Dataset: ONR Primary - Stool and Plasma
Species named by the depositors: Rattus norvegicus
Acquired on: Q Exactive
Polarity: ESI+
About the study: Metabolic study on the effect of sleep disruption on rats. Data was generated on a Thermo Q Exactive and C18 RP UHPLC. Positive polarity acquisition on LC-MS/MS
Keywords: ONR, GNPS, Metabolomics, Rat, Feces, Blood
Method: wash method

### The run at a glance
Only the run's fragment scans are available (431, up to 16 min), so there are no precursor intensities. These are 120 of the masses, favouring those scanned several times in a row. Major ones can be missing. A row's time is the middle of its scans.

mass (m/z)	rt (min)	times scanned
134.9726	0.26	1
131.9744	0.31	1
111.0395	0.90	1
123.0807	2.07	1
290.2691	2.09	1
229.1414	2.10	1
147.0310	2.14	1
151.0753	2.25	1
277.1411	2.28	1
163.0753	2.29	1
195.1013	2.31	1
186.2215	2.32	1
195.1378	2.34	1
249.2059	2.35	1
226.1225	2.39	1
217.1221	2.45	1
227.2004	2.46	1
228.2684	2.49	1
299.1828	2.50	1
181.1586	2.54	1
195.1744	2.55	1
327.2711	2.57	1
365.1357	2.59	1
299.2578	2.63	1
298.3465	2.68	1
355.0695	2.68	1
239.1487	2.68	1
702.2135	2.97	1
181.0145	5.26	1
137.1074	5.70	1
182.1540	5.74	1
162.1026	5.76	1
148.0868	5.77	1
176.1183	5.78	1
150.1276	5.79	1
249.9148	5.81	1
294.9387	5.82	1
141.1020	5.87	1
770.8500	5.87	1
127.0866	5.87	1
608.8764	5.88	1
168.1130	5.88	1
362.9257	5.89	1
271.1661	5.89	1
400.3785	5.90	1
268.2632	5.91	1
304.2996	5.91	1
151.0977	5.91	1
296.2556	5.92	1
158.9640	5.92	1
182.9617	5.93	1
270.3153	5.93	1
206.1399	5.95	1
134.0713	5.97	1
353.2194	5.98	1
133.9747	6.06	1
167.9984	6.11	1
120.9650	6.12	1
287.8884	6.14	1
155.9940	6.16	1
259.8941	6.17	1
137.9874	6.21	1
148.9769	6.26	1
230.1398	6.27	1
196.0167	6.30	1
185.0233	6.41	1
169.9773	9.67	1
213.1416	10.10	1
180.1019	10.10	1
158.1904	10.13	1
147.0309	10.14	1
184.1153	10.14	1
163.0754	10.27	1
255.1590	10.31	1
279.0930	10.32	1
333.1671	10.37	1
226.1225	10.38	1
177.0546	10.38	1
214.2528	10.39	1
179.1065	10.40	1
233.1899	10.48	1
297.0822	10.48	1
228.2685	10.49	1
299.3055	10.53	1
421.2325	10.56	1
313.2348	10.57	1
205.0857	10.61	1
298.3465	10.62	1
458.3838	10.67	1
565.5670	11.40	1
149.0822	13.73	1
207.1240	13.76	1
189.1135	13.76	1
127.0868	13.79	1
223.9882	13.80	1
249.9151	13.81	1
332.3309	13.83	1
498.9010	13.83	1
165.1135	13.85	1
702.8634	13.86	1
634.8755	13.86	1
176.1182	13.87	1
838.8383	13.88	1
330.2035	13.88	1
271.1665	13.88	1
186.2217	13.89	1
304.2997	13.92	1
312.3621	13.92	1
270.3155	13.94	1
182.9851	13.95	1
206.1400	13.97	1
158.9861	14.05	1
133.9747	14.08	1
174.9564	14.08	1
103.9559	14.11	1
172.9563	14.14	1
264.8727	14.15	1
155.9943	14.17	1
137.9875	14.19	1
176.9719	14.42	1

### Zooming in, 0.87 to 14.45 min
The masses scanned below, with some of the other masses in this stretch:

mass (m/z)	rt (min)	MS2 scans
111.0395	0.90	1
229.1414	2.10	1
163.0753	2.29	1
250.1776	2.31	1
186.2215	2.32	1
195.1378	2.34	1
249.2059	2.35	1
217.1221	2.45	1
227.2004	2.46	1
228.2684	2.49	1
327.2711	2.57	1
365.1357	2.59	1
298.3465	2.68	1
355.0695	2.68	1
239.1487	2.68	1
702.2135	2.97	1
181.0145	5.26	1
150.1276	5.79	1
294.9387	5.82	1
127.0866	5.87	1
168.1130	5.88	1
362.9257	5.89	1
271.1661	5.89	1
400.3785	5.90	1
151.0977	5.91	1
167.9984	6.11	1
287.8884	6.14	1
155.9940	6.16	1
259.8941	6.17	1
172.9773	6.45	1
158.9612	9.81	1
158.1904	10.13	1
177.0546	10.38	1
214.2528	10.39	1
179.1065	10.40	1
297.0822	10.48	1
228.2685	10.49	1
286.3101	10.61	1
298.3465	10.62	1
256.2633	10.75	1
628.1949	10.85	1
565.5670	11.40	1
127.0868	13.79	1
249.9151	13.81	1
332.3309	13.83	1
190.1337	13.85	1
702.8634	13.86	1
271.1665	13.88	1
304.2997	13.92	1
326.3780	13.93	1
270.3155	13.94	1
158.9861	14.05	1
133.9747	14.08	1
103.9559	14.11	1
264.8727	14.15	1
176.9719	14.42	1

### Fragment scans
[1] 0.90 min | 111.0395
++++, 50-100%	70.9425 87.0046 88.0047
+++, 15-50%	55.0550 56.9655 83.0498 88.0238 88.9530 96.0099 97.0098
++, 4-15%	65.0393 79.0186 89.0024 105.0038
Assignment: No confident formula. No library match.

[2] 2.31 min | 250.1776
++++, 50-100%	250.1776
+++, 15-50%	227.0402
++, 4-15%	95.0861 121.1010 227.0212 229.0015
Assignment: No confident formula. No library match.

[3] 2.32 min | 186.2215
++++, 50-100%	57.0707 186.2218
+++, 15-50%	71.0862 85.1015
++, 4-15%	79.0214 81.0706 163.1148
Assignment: Assigned ions: 85.1015 C6H13+, 71.0862 C5H11+, 57.0707 C4H9+. Ion formula C12H28N+; adduct and structure open. Likely class: Organonitrogen compounds.

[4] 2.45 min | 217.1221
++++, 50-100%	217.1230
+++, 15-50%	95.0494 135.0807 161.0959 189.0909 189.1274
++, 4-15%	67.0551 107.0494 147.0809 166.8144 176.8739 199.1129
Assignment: Peaks explained: 161.0959 C11H13O+, 135.0807 C9H11O+. Ion formula C14H17O2+; adduct and structure open.

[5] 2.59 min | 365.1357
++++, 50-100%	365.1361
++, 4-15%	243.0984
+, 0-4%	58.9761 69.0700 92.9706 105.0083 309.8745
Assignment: Ion formula probably C20H22NaO5+.

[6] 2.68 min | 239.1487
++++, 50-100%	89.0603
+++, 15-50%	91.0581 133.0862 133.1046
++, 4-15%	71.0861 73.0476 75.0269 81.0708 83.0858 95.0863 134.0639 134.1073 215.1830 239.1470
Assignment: Assigned ions: 133.0862 C6H13O3+, 89.0603 C4H9O2+. [M+H]+ of C10H22O6; best candidate, uncertain: pentaethylene glycol, OCCOCCOCCOCCOCCO.
Ranked candidates for C10H22O6 [M+H]+: pentaethylene glycol, OCCOCCOCCOCCOCCO, p=0.56; something else, p=0.44

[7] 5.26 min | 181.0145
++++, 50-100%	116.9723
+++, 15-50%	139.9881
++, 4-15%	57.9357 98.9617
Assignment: Reads as inorganic or metal-containing ion.

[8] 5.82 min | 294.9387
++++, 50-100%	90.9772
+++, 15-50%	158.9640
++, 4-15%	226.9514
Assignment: Reads as salt cluster ion.

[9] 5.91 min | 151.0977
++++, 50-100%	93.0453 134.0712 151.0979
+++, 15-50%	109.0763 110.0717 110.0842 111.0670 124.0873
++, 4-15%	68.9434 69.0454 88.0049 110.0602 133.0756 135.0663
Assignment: Fragments: 134.0712 C7H8N3+, 110.0717 C5H8N3+, 109.0763 C6H9N2+, 93.0453 C5H5N2+. Ion formula C7H11N4+; adduct and structure open.

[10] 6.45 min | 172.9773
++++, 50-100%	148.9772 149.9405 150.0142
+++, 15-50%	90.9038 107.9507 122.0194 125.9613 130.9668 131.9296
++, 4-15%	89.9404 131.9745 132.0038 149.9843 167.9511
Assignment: Reads as inorganic or metal-containing ion.

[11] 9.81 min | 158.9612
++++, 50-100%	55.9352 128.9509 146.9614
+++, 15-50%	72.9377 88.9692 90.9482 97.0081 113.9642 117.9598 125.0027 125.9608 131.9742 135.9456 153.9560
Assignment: Reads as inorganic or metal-containing ion.

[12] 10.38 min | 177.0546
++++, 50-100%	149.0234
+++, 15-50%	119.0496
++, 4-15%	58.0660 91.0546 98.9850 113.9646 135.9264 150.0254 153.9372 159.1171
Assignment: Losses from the precursor: C2H4 to 149.0234. [M+H-H2O]+ of C10H10O4; best candidate, uncertain: Monoethyl phthalate, CCOC(=O)c1ccccc1C(=O)O. The call may need more than this one scan.
Ranked candidates for C10H10O4 [M+H-H2O]+: Monoethyl phthalate, CCOC(=O)c1ccccc1C(=O)O, p=0.51; something else, p=0.49

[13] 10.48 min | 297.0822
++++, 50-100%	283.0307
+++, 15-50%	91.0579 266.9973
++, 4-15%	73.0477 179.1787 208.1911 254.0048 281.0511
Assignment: Reads as iron adduct ion (FeC10H25O4S+).

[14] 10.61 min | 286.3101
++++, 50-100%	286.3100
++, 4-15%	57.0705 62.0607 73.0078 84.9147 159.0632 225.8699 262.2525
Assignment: Fragments: 62.0607 C2H8NO+, 57.0705 C4H9+. C18H40NO+; most likely C18H39NO as [M+H]+. No structure assigned.

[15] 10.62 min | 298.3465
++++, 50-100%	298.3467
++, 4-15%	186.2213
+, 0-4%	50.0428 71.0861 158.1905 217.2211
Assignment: Assigned product ions: 186.2213 C12H28N+, 158.1905 C10H24N+, 71.0861 C5H11+. Ion formula C20H44N+; adduct and structure open. Likely class: Organonitrogen compounds.

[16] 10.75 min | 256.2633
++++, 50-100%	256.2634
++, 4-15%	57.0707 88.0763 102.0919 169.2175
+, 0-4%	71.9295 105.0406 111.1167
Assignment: Peaks explained: 111.1167 C8H15+, 102.0919 C5H12NO+, 88.0763 C4H10NO+, 57.0707 C4H9+. C16H34NO+; most likely C16H33NO as [M+H]+. No structure assigned.
Ranked candidates for C16H33NO [M+H]+: Palmitamide, CCCCCCCCCCCCCCCC(N)=O, p=0.21; 4-Dodecylmorpholine, CCCCCCCCCCCCN1CCOCC1, p=0.04; something else, p=0.75

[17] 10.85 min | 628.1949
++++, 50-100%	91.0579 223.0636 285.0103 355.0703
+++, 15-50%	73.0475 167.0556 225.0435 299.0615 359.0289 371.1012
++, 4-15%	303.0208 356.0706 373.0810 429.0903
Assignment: Reads as siloxane background ion.

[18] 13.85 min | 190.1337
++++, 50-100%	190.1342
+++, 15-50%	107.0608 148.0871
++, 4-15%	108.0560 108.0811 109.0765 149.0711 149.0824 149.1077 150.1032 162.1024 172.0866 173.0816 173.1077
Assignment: Ion formula C11H16N3+; adduct and structure open. Another ion of the same compound would help confirm this.

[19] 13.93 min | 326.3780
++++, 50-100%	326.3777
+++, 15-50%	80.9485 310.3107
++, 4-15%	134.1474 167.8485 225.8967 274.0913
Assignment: Ion formula probably C22H48N+.

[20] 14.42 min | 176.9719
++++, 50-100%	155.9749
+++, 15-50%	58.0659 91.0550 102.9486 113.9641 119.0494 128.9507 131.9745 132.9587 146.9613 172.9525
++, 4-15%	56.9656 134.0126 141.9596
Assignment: Reads as inorganic or metal-containing ion.

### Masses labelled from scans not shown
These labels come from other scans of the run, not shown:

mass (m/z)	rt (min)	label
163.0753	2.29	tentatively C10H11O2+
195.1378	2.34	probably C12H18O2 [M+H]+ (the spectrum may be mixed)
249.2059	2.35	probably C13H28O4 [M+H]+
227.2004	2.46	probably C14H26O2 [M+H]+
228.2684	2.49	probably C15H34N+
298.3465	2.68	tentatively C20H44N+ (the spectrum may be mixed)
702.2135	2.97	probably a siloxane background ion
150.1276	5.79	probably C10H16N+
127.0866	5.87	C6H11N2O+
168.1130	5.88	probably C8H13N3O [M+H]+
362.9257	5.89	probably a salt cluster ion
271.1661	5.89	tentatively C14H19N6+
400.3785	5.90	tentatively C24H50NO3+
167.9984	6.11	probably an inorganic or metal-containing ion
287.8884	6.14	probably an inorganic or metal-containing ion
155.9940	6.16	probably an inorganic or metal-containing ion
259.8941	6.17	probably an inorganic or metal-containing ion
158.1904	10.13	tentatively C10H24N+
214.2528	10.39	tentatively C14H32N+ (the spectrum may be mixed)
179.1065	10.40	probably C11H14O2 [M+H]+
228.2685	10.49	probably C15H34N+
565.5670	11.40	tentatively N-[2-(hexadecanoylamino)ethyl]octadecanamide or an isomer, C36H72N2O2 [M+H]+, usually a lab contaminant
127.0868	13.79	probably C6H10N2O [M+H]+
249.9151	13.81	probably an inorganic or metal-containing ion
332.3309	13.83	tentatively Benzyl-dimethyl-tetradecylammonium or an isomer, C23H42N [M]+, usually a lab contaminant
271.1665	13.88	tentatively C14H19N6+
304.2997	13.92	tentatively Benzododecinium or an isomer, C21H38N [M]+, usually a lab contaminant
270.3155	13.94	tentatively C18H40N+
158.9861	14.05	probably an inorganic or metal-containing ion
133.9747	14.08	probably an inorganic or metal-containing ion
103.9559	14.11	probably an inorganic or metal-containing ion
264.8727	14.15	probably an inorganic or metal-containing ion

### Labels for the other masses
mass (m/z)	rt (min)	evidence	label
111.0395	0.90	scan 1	unknown
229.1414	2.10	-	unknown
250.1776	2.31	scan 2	unknown
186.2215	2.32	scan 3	C12H28N+
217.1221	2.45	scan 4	C14H17O2+
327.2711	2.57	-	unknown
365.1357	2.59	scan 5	tentatively C20H22NaO5+
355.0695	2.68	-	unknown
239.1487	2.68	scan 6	tentatively pentaethylene glycol, C10H22O6 [M+H]+, usually a lab contaminant
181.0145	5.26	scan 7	probably an inorganic or metal-containing ion
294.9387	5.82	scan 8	probably a salt cluster ion
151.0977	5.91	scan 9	C7H11N4+
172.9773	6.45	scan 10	probably an inorganic or metal-containing ion
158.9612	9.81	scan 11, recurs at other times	probably an inorganic or metal-containing ion (perhaps background, or a peak's tail)
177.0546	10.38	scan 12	tentatively Monoethyl phthalate, C10H10O4 [M+H-H2O]+, usually a lab contaminant
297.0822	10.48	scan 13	probably an iron adduct ion
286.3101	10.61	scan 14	probably C18H39NO [M+H]+
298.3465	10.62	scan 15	C20H44N+
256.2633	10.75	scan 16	probably C16H33NO [M+H]+
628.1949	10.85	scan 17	probably a siloxane background ion
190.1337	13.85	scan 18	probably C11H16N3+
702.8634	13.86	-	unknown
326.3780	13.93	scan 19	tentatively C22H48N+
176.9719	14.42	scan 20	probably an inorganic or metal-containing ion